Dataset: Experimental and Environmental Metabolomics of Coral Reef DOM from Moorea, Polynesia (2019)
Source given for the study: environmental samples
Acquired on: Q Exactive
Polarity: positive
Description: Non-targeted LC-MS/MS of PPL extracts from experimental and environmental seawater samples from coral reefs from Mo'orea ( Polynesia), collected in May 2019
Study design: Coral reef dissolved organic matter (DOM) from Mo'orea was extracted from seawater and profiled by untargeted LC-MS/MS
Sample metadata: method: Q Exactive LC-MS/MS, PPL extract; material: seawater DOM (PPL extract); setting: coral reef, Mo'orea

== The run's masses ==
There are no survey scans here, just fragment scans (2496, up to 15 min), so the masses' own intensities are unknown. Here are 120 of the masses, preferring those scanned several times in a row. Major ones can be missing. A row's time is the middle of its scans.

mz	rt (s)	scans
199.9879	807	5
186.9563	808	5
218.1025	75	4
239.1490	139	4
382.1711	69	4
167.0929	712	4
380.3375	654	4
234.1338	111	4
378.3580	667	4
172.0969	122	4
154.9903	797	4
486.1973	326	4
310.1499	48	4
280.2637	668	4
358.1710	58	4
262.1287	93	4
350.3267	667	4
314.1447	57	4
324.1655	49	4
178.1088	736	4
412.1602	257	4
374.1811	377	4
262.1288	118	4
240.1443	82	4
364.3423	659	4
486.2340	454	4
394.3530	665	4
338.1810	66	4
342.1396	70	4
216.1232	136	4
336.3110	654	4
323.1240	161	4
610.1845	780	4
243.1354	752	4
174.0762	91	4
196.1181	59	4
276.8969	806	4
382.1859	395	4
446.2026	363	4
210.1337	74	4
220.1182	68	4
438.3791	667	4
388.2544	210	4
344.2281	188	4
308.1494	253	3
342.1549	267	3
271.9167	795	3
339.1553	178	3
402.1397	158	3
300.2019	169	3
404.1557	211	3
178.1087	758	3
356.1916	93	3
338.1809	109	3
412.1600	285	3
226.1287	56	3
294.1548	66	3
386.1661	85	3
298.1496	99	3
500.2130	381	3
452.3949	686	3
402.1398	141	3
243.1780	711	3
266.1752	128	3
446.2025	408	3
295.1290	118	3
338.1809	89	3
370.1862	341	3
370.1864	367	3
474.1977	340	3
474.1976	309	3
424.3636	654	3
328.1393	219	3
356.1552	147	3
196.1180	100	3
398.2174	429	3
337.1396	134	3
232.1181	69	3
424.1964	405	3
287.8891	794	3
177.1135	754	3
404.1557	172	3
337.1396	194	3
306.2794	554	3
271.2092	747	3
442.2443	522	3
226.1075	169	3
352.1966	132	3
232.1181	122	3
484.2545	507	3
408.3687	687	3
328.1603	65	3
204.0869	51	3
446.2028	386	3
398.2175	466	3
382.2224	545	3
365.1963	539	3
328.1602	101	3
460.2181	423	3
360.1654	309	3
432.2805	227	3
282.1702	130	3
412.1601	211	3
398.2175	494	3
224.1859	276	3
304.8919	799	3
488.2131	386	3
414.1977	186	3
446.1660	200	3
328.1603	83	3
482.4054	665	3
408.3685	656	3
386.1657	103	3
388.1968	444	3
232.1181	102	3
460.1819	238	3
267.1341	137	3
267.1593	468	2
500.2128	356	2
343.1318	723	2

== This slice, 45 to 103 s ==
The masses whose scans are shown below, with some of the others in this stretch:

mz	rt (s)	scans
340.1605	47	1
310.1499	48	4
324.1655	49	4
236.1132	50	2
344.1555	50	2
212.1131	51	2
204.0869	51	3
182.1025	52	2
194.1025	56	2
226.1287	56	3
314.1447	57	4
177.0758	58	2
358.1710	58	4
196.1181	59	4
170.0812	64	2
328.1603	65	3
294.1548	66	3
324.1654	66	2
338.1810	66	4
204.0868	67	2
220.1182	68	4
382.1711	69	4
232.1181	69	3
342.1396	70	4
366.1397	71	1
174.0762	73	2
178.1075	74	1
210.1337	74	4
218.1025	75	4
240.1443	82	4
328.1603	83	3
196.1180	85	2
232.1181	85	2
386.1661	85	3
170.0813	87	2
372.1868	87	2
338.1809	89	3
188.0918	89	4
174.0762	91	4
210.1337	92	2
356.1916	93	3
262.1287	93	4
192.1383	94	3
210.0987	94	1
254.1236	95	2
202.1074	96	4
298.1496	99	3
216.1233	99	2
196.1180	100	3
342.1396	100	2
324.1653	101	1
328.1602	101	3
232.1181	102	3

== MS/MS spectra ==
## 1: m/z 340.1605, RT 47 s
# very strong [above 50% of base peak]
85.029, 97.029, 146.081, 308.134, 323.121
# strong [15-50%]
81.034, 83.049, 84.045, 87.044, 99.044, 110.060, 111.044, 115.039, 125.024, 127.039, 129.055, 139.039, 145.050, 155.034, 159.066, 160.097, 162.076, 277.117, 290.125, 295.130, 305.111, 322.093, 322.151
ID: Composition C13H26NO9+; not identified further. Another ion of the same compound would help confirm this.
Annotated peaks: 308.134 C12H22NO8+ loss of CH4O; 162.076 C6H12NO4+ loss of C7H14O5; 160.097 C7H14NO3+ loss of C6H12O6; 159.066 C7H11O4+ loss of C6H15NO5; 155.034 C7H7O4+; 146.081 C6H12NO3+ loss of C7H14O6; 145.050 C6H9O4+ loss of C7H17NO5; 139.039 C7H7O3+; 129.055 C6H9O3+; 127.039 C6H7O3+; 125.024 C6H5O3+; 115.039 C5H7O3+; 111.044 C6H7O2+; 110.060 C6H8NO+; 99.044 C5H7O2+; 97.029 C5H5O2+; 87.044 C4H7O2+; 85.029 C4H5O2+; 84.045 C4H6NO+; 83.049 C5H7O+; 81.034 C5H5O+

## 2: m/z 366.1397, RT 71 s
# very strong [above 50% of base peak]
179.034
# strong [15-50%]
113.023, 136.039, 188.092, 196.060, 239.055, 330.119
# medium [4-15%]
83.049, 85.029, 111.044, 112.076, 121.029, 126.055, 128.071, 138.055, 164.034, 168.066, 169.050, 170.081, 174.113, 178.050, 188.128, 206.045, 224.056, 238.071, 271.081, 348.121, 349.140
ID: Likely formula C14H23NO10 ([M+H]+, ion C14H24NO10+).
Annotated peaks: 330.119 C14H20NO8+ loss of 2 H2O; 271.081 C12H15O7+; 239.055 C11H11O6+; 238.071 C11H12NO5+; 196.060 C9H10NO4+; 188.128 C9H18NO3+ loss of C5H6O7; 188.092 C8H14NO4+ loss of C6H10O6; 179.034 C9H7O4+; 178.050 C9H8NO3+; 174.113 C8H16NO3+ loss of C6H8O7; 170.081 C8H12NO3+ loss of C6H12O7; 169.050 C8H9O4+ loss of C6H15NO6; 168.066 C8H10NO3+ loss of C6H14O7; 164.034 C8H6NO3+; 138.055 C7H8NO2+; 136.039 C7H6NO2+; 128.071 C6H10NO2+; 126.055 C6H8NO2+; 121.029 C7H5O2+; 113.023 C5H5O3+; 112.076 C6H10NO+; 111.044 C6H7O2+; 85.029 C4H5O2+; 83.049 C5H7O+

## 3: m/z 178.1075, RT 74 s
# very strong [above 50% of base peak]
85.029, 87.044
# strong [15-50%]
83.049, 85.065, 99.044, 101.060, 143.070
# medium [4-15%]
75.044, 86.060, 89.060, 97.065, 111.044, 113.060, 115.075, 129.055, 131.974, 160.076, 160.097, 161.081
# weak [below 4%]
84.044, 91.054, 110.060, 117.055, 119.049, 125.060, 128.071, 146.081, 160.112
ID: Composition C7H16NO4+; not identified further.
Annotated peaks: 161.081 C7H13O4+ loss of NH3; 160.097 C7H14NO3+ loss of H2O; 143.070 C7H11O3+ loss of H2O + NH3; 129.055 C6H9O3+; 115.075 C6H11O2+ loss of CH5NO2; 113.060 C6H9O2+; 111.044 C6H7O2+; 101.060 C5H9O2+ loss of C2H7NO2; 99.044 C5H7O2+; 97.065 C6H9O+; 89.060 C4H9O2+ loss of C3H7NO2; 87.044 C4H7O2+ loss of C3H9NO2; 85.065 C5H9O+ loss of C2H7NO3; 85.029 C4H5O2+; 83.049 C5H7O+; 75.044 C3H7O2+ loss of C4H9NO2

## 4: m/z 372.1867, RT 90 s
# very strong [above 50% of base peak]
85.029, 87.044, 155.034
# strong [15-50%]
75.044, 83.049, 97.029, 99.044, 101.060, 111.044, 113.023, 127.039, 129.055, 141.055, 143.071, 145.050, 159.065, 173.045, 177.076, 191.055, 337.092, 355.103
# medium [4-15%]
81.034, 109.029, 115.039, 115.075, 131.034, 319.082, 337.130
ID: Likely formula C14H26O10 ([M+NH4]+, ion C14H30NO10+). Class: Organooxygen compounds.
Annotated peaks: 191.055 C7H11O6+; 177.076 C7H13O5+ loss of C7H17NO5; 173.045 C7H9O5+; 159.065 C7H11O4+; 155.034 C7H7O4+; 145.050 C6H9O4+; 143.071 C7H11O3+; 141.055 C7H9O3+; 131.034 C5H7O4+; 129.055 C6H9O3+; 127.039 C6H7O3+; 115.075 C6H11O2+; 115.039 C5H7O3+; 113.023 C5H5O3+; 111.044 C6H7O2+; 109.029 C6H5O2+; 101.060 C5H9O2+; 99.044 C5H7O2+; 97.029 C5H5O2+; 87.044 C4H7O2+; 85.029 C4H5O2+; 83.049 C5H7O+; 81.034 C5H5O+; 75.044 C3H7O2+

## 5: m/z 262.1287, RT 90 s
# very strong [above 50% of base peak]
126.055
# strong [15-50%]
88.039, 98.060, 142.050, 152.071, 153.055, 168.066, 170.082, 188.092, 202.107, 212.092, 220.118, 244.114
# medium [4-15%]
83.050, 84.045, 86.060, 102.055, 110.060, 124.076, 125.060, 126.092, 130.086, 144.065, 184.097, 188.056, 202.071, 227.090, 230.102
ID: Composition C11H20NO6+; not identified further.
Annotated peaks: 230.102 C10H16NO5+ loss of CH4O; 220.118 C9H18NO5+ loss of C2H2O; 212.092 C10H14NO4+; 202.107 C9H16NO4+ loss of C2H4O2; 202.071 C8H12NO5+ loss of C3H8O; 188.092 C8H14NO4+ loss of C3H6O2; 188.056 C7H10NO5+ loss of C4H10O; 184.097 C9H14NO3+ loss of C2H6O3; 170.082 C8H12NO3+ loss of C3H8O3; 168.066 C8H10NO3+; 153.055 C8H9O3+; 152.071 C8H10NO2+; 144.065 C6H10NO3+ loss of C5H10O3; 142.050 C6H8NO3+ loss of C5H12O3; 130.086 C6H12NO2+ loss of C5H8O4; 126.092 C7H12NO+ loss of C4H8O5; 126.055 C6H8NO2+ loss of C5H12O4; 125.060 C7H9O2+ loss of C4H11NO4; 124.076 C7H10NO+ loss of C4H10O5; 110.060 C6H8NO+ loss of C5H12O5; 102.055 C4H8NO2+ loss of C7H12O4; 98.060 C5H8NO+ loss of C6H12O5; 88.039 C3H6NO2+ loss of C8H14O4; 86.060 C4H8NO+ loss of C7H12O5; 84.045 C4H6NO+ loss of C7H14O5; 83.050 C5H7O+ loss of C6H13NO5

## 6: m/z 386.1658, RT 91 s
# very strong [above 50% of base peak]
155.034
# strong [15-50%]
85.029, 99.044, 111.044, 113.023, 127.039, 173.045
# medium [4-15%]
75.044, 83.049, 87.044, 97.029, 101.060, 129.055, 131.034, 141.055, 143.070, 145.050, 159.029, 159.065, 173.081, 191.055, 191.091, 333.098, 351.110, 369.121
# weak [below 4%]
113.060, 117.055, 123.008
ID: Likely formula C14H24O11 ([M+NH4]+, ion C14H28NO11+). Class: Organooxygen compounds.
Annotated peaks: 191.091 C8H15O5+ loss of C6H13NO6; 191.055 C7H11O6+ loss of C7H17NO5; 173.081 C8H13O4+; 173.045 C7H9O5+; 159.065 C7H11O4+; 159.029 C6H7O5+; 155.034 C7H7O4+; 145.050 C6H9O4+; 143.070 C7H11O3+; 141.055 C7H9O3+; 131.034 C5H7O4+; 129.055 C6H9O3+; 127.039 C6H7O3+; 113.023 C5H5O3+; 111.044 C6H7O2+; 101.060 C5H9O2+; 99.044 C5H7O2+; 97.029 C5H5O2+; 87.044 C4H7O2+; 85.029 C4H5O2+; 83.049 C5H7O+; 75.044 C3H7O2+

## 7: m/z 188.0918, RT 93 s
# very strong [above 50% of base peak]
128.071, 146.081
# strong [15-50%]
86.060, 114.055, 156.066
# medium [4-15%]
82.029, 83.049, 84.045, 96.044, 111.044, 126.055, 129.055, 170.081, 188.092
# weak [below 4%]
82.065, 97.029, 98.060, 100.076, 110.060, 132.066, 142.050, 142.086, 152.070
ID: Composition C8H14NO4+; not identified further. Class: Organooxygen compounds.
Annotated peaks: 188.092 C8H14NO4+ (precursor); 170.081 C8H12NO3+ loss of H2O; 156.066 C7H10NO3+ loss of CH4O; 146.081 C6H12NO3+ loss of C2H2O; 129.055 C6H9O3+ loss of C2H5NO; 128.071 C6H10NO2+ loss of C2H4O2; 126.055 C6H8NO2+ loss of C2H6O2; 114.055 C5H8NO2+ loss of C3H6O2; 111.044 C6H7O2+ loss of C2H7NO2; 96.044 C5H6NO+ loss of C3H8O3; 86.060 C4H8NO+ loss of C4H6O3; 84.045 C4H6NO+ loss of C4H8O3; 83.049 C5H7O+ loss of C3H7NO3; 82.029 C4H4NO+ loss of C4H10O3

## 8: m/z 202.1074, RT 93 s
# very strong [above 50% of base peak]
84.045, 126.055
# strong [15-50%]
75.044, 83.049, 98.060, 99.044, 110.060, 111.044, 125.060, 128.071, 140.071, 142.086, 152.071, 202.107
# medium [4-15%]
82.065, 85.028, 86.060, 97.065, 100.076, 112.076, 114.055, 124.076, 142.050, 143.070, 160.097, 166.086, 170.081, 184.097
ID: Composition C9H16NO4+; not identified further.
Annotated peaks: 202.107 C9H16NO4+ (precursor); 184.097 C9H14NO3+ loss of H2O; 170.081 C8H12NO3+ loss of CH4O; 166.086 C9H12NO2+ loss of 2 H2O; 160.097 C7H14NO3+ loss of C2H2O; 152.071 C8H10NO2+; 143.070 C7H11O3+ loss of C2H5NO; 142.086 C7H12NO2+ loss of C2H4O2; 142.050 C6H8NO3+ loss of C3H8O; 140.071 C7H10NO2+ loss of C2H6O2; 128.071 C6H10NO2+ loss of C3H6O2; 126.055 C6H8NO2+ loss of C3H8O2; 125.060 C7H9O2+ loss of C2H7NO2; 124.076 C7H10NO+ loss of C2H6O3; 114.055 C5H8NO2+ loss of C4H8O2; 112.076 C6H10NO+ loss of C3H6O3; 111.044 C6H7O2+ loss of C3H9NO2; 110.060 C6H8NO+ loss of C3H8O3; 100.076 C5H10NO+ loss of C4H6O3; 99.044 C5H7O2+ loss of C4H9NO2; 98.060 C5H8NO+ loss of C4H8O3; 97.065 C6H9O+ loss of C3H7NO3; 86.060 C4H8NO+ loss of C5H8O3; 85.028 C4H5O2+ loss of C5H11NO2; 84.045 C4H6NO+ loss of C5H10O3; 83.049 C5H7O+ loss of C4H9NO3; 82.065 C5H8N+ loss of C4H8O4; 75.044 C3H7O2+ loss of C6H9NO2

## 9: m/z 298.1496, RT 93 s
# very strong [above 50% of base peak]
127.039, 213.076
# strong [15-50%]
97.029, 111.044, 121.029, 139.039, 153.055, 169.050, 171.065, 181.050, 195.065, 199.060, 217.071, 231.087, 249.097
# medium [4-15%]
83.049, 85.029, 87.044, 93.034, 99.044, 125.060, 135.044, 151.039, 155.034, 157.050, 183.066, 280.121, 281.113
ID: Likely formula C11H20O8 ([M+NH4]+, ion C11H24NO8+).
Annotated peaks: 249.097 C10H17O7+; 231.087 C10H15O6+; 217.071 C9H13O6+; 213.076 C10H13O5+; 199.060 C9H11O5+; 195.065 C10H11O4+; 183.066 C9H11O4+; 181.050 C9H9O4+; 171.065 C8H11O4+; 169.050 C8H9O4+; 157.050 C7H9O4+; 155.034 C7H7O4+; 153.055 C8H9O3+; 151.039 C8H7O3+; 139.039 C7H7O3+; 135.044 C8H7O2+; 127.039 C6H7O3+; 125.060 C7H9O2+; 121.029 C7H5O2+; 111.044 C6H7O2+; 99.044 C5H7O2+; 97.029 C5H5O2+; 93.034 C6H5O+; 87.044 C4H7O2+; 85.029 C4H5O2+; 83.049 C5H7O+

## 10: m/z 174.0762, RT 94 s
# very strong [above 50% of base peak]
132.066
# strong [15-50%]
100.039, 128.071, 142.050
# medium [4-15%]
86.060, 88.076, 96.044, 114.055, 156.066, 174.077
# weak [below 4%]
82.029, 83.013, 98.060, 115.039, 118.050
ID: Likely formula C7H11NO4 ([M+H]+, ion C7H12NO4+).
Annotated peaks: 174.077 C7H12NO4+ (precursor); 156.066 C7H10NO3+ loss of H2O; 142.050 C6H8NO3+ loss of CH4O; 132.066 C5H10NO3+ loss of C2H2O; 128.071 C6H10NO2+ loss of CH2O2; 114.055 C5H8NO2+ loss of C2H4O2; 100.039 C4H6NO2+ loss of C3H6O2; 96.044 C5H6NO+ loss of C2H6O3; 88.076 C4H10NO+ loss of C3H2O3; 86.060 C4H8NO+ loss of C3H4O3

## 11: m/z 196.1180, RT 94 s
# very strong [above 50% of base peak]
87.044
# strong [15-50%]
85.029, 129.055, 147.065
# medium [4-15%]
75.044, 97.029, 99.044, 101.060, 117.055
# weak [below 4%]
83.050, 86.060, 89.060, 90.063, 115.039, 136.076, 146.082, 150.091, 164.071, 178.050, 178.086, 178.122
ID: Composition C7H18NO5+; not identified further. Class: Organooxygen compounds.
Annotated peaks: 147.065 C6H11O4+; 129.055 C6H9O3+; 117.055 C5H9O3+; 101.060 C5H9O2+; 99.044 C5H7O2+; 97.029 C5H5O2+; 87.044 C4H7O2+; 85.029 C4H5O2+; 75.044 C3H7O2+ loss of C4H11NO3

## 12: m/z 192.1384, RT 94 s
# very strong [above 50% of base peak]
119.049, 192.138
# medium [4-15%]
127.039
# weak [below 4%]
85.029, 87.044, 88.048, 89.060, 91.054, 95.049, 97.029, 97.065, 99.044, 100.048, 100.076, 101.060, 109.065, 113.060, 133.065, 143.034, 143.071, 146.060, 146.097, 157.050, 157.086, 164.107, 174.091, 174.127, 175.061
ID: Composition C12H18NO+; not identified further. Class: Benzene and substituted derivatives.
Annotated peaks: 192.138 C12H18NO+ (precursor); 119.049 C8H7O+ loss of C4H11N; 100.076 C5H10NO+ loss of C7H8

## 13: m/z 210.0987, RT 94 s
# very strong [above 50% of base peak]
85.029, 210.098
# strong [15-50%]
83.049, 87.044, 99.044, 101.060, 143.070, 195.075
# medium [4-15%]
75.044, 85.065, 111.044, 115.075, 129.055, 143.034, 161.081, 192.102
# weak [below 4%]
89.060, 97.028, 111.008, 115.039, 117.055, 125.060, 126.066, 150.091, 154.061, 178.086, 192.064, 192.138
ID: Likely formula C8H11N5O2 ([M+H]+, ion C8H12N5O2+).
Annotated peaks: 210.098 C8H12N5O2+ (precursor); 195.075 C7H9N5O2+•; 101.060 C5H9O2+ loss of C3H3N5; 99.044 C5H7O2+ loss of C3H5N5; 87.044 C4H7O2+ loss of C4H5N5; 85.065 C5H9O+ loss of C3H3N5O; 85.029 C4H5O2+ loss of C4H7N5; 83.049 C5H7O+ loss of C3H5N5O; 75.044 C3H7O2+ loss of C5H5N5

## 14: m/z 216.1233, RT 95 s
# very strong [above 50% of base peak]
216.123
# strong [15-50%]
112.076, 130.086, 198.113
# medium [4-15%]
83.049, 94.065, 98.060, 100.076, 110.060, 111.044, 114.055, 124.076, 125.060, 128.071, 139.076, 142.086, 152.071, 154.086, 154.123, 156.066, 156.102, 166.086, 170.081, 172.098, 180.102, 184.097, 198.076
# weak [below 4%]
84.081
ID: Likely formula C10H17NO4 ([M+H]+, ion C10H18NO4+).
Annotated peaks: 216.123 C10H18NO4+ (precursor); 198.113 C10H16NO3+ loss of H2O; 184.097 C9H14NO3+ loss of CH4O; 180.102 C10H14NO2+ loss of 2 H2O; 172.098 C8H14NO3+ loss of C2H4O; 170.081 C8H12NO3+ loss of C2H6O; 166.086 C9H12NO2+; 156.102 C8H14NO2+ loss of C2H4O2; 156.066 C7H10NO3+ loss of C3H8O; 154.123 C9H16NO+ loss of CH2O3; 154.086 C8H12NO2+ loss of C2H6O2; 152.071 C8H10NO2+; 142.086 C7H12NO2+ loss of C3H6O2; 139.076 C8H11O2+ loss of C2H7NO2; 130.086 C6H12NO2+ loss of C4H6O2; 128.071 C6H10NO2+ loss of C4H8O2; 125.060 C7H9O2+ loss of C3H9NO2; 124.076 C7H10NO+ loss of C3H8O3; 114.055 C5H8NO2+ loss of C5H10O2; 112.076 C6H10NO+ loss of C4H8O3; 111.044 C6H7O2+ loss of C4H11NO2; 110.060 C6H8NO+ loss of C4H10O3; 100.076 C5H10NO+ loss of C5H8O3; 98.060 C5H8NO+ loss of C5H10O3; 94.065 C6H8N+ loss of C4H10O4; 84.081 C5H10N+ loss of C5H8O4; 83.049 C5H7O+ loss of C5H11NO3

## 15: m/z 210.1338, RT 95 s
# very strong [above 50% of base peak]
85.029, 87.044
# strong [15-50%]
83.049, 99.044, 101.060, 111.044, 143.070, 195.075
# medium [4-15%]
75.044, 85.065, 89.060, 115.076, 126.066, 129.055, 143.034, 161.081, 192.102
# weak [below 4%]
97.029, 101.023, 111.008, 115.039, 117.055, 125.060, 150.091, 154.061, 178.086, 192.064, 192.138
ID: Likely formula C8H16O5 ([M+NH4]+, ion C8H20NO5+). Class: Organooxygen compounds.
Annotated peaks: 161.081 C7H13O4+; 143.070 C7H11O3+; 129.055 C6H9O3+; 115.076 C6H11O2+; 111.044 C6H7O2+; 101.060 C5H9O2+; 99.044 C5H7O2+; 89.060 C4H9O2+ loss of C4H11NO3; 87.044 C4H7O2+; 85.065 C5H9O+; 85.029 C4H5O2+; 83.049 C5H7O+; 75.044 C3H7O2+ loss of C5H13NO3

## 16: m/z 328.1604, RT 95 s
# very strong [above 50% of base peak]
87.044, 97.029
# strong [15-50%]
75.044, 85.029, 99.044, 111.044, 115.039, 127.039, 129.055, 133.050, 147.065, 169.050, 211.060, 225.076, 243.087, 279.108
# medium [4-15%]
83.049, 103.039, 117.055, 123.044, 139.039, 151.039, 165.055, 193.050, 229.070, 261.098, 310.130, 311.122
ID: Likely formula C12H22O9 ([M+NH4]+, ion C12H26NO9+). Class: Organooxygen compounds.
Annotated peaks: 279.108 C11H19O8+; 261.098 C11H17O7+; 243.087 C11H15O6+; 225.076 C11H13O5+; 211.060 C10H11O5+; 169.050 C8H9O4+; 165.055 C9H9O3+; 151.039 C8H7O3+; 147.065 C6H11O4+ loss of C6H15NO5; 139.039 C7H7O3+; 133.050 C5H9O4+ loss of C7H17NO5; 129.055 C6H9O3+; 127.039 C6H7O3+; 123.044 C7H7O2+; 117.055 C5H9O3+; 115.039 C5H7O3+; 111.044 C6H7O2+; 103.039 C4H7O3+; 99.044 C5H7O2+; 97.029 C5H5O2+; 87.044 C4H7O2+; 85.029 C4H5O2+; 83.049 C5H7O+; 75.044 C3H7O2+

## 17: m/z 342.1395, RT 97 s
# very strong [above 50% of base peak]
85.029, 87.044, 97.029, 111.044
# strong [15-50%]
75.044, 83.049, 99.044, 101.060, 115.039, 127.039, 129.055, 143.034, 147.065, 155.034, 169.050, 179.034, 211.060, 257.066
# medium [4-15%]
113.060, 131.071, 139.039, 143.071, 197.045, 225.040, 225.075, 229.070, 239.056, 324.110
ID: Likely formula C12H20O10 ([M+NH4]+, ion C12H24NO10+).
Annotated peaks: 257.066 C11H13O7+; 239.056 C11H11O6+; 229.070 C10H13O6+; 225.040 C10H9O6+; 211.060 C10H11O5+; 197.045 C9H9O5+; 179.034 C9H7O4+; 169.050 C8H9O4+; 155.034 C7H7O4+; 147.065 C6H11O4+ loss of C6H13NO6; 143.071 C7H11O3+ loss of C5H13NO7; 143.034 C6H7O4+; 139.039 C7H7O3+; 131.071 C6H11O3+; 129.055 C6H9O3+; 127.039 C6H7O3+; 115.039 C5H7O3+; 113.060 C6H9O2+; 111.044 C6H7O2+; 101.060 C5H9O2+; 99.044 C5H7O2+; 97.029 C5H5O2+; 87.044 C4H7O2+; 85.029 C4H5O2+; 83.049 C5H7O+; 75.044 C3H7O2+

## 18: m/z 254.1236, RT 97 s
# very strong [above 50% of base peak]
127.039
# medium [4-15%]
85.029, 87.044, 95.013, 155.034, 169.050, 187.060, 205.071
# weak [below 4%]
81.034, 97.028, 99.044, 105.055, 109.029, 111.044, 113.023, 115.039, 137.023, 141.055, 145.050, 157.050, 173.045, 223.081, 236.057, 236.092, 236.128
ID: Likely formula C9H16O7 ([M+NH4]+, ion C9H20NO7+).
Annotated peaks: 205.071 C8H13O6+; 187.060 C8H11O5+; 169.050 C8H9O4+; 155.034 C7H7O4+; 127.039 C6H7O3+; 95.013 C5H3O2+; 87.044 C4H7O2+ loss of C5H13NO5; 85.029 C4H5O2+

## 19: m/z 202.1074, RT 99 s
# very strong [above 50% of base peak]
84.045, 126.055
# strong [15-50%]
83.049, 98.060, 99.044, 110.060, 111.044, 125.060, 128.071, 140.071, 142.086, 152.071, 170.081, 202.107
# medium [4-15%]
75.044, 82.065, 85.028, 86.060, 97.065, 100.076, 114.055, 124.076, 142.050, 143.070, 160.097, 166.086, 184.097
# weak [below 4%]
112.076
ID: Composition C9H16NO4+; not identified further. May be an in-source fragment.
Annotated peaks: 202.107 C9H16NO4+ (precursor); 184.097 C9H14NO3+ loss of H2O; 170.081 C8H12NO3+ loss of CH4O; 166.086 C9H12NO2+ loss of 2 H2O; 160.097 C7H14NO3+ loss of C2H2O; 152.071 C8H10NO2+; 143.070 C7H11O3+ loss of C2H5NO; 142.086 C7H12NO2+ loss of C2H4O2; 142.050 C6H8NO3+ loss of C3H8O; 140.071 C7H10NO2+ loss of C2H6O2; 128.071 C6H10NO2+ loss of C3H6O2; 126.055 C6H8NO2+ loss of C3H8O2; 125.060 C7H9O2+ loss of C2H7NO2; 124.076 C7H10NO+ loss of C2H6O3; 114.055 C5H8NO2+ loss of C4H8O2; 111.044 C6H7O2+ loss of C3H9NO2; 110.060 C6H8NO+ loss of C3H8O3; 100.076 C5H10NO+ loss of C4H6O3; 99.044 C5H7O2+ loss of C4H9NO2; 98.060 C5H8NO+ loss of C4H8O3; 97.065 C6H9O+ loss of C3H7NO3; 86.060 C4H8NO+ loss of C5H8O3; 85.028 C4H5O2+ loss of C5H11NO2; 84.045 C4H6NO+ loss of C5H10O3; 83.049 C5H7O+ loss of C4H9NO3; 82.065 C5H8N+ loss of C4H8O4; 75.044 C3H7O2+ loss of C6H9NO2

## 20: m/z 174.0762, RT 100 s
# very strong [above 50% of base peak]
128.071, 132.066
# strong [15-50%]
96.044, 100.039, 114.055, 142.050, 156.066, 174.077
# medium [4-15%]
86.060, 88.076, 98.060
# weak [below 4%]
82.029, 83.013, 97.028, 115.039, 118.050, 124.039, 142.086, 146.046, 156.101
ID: Likely formula C7H11NO4 ([M+H]+, ion C7H12NO4+). Class: Carboxylic acids and derivatives.
Annotated peaks: 174.077 C7H12NO4+ (precursor); 156.066 C7H10NO3+ loss of H2O; 142.050 C6H8NO3+ loss of CH4O; 132.066 C5H10NO3+ loss of C2H2O; 128.071 C6H10NO2+ loss of CH2O2; 114.055 C5H8NO2+ loss of C2H4O2; 100.039 C4H6NO2+ loss of C3H6O2; 98.060 C5H8NO+ loss of C2H4O3; 96.044 C5H6NO+ loss of C2H6O3; 88.076 C4H10NO+ loss of C3H2O3; 86.060 C4H8NO+ loss of C3H4O3

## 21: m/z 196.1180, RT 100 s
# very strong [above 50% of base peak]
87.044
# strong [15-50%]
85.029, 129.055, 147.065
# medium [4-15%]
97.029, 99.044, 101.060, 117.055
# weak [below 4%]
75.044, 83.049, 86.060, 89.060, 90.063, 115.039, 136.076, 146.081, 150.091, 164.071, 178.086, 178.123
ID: Likely formula C7H14O5 ([M+NH4]+, ion C7H18NO5+). Class: Organooxygen compounds.
Ranked candidates for C7H14O5 [M+NH4]+: 4% 2-(dimethoxymethyl)oxolane-3,4-diol, COC(OC)C1OCC(O)C1O; 3% 5-(hydroxymethyl)-2,4-dimethoxyoxolan-3-ol, COC1OC(CO)C(OC)C1O; 3% 2-(hydroxymethyl)-4,5-dimethoxyoxolan-3-ol, COC1OC(CO)C(O)C1OC; 90% something else
Annotated peaks: 147.065 C6H11O4+; 129.055 C6H9O3+; 117.055 C5H9O3+; 101.060 C5H9O2+; 99.044 C5H7O2+; 97.029 C5H5O2+; 87.044 C4H7O2+; 85.029 C4H5O2+

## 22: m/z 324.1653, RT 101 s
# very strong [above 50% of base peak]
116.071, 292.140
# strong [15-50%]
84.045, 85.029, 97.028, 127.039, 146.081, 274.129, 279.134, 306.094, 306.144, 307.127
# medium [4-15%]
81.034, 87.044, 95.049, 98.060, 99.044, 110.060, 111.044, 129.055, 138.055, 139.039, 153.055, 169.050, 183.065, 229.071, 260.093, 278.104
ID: Composition C13H26NO8+; not identified further. Another ion of the same compound would help confirm this.
Annotated peaks: 292.140 C12H22NO7+ loss of CH4O; 274.129 C12H20NO6+; 229.071 C10H13O6+; 169.050 C8H9O4+; 153.055 C8H9O3+; 146.081 C6H12NO3+ loss of C7H14O5; 139.039 C7H7O3+; 138.055 C7H8NO2+; 129.055 C6H9O3+ loss of C7H17NO5; 127.039 C6H7O3+; 116.071 C5H10NO2+; 111.044 C6H7O2+; 110.060 C6H8NO+; 99.044 C5H7O2+; 98.060 C5H8NO+; 97.028 C5H5O2+; 95.049 C6H7O+; 87.044 C4H7O2+; 85.029 C4H5O2+; 84.045 C4H6NO+; 81.034 C5H5O+

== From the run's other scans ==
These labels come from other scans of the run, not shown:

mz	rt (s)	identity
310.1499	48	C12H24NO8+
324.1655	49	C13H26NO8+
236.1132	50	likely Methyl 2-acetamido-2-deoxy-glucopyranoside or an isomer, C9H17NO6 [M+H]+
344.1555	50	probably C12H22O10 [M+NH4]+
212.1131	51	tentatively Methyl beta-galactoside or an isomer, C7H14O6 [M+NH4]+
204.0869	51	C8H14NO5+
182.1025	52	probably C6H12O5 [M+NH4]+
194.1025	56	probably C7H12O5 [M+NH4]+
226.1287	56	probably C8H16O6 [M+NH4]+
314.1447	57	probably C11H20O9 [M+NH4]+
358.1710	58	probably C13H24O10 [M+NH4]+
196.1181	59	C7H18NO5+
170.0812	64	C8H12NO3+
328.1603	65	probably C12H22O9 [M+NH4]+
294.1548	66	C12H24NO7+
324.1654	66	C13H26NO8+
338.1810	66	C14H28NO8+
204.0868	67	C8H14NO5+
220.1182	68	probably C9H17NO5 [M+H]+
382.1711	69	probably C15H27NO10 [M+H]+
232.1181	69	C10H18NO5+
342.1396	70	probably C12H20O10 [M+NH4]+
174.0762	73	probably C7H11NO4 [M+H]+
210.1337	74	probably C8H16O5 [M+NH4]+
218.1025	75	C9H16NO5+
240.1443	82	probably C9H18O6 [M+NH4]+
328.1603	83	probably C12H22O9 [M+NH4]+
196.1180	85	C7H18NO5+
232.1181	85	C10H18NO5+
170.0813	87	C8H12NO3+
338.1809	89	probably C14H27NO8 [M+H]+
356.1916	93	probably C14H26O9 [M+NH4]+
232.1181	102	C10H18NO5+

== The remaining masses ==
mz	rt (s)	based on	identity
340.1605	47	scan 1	probably C13H26NO9+
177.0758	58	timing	probably [M+H]+ of the molecule that gives 194.1025 (C7H12O5)
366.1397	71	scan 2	probably C14H23NO10 [M+H]+
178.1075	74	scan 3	C7H16NO4+
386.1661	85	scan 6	probably C14H24O11 [M+NH4]+
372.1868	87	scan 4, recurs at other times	probably C14H26O10 [M+NH4]+ (perhaps background, or a peak's tail)
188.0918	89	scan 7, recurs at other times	C8H14NO4+ (perhaps background, or a peak's tail)
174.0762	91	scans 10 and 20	probably C7H11NO4 [M+H]+
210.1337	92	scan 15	probably C8H16O5 [M+NH4]+
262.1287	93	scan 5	C11H20NO6+
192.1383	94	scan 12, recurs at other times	C12H18NO+ (perhaps background, or a peak's tail)
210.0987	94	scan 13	probably C8H11N5O2 [M+H]+
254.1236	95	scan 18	probably C9H16O7 [M+NH4]+
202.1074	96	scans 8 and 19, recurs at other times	C9H16NO4+ (perhaps background, or a peak's tail)
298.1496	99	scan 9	probably C11H20O8 [M+NH4]+
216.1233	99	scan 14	probably C10H17NO4 [M+H]+
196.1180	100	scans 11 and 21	probably C7H14O5 [M+NH4]+
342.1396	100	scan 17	probably C12H20O10 [M+NH4]+
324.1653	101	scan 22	probably C13H26NO8+
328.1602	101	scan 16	probably C12H22O9 [M+NH4]+

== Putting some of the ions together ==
- At 56 s, 2 masses probably come from one molecule, C7H12O5: 194.1025 [M+NH4]+ and 177.0758 [M+H]+.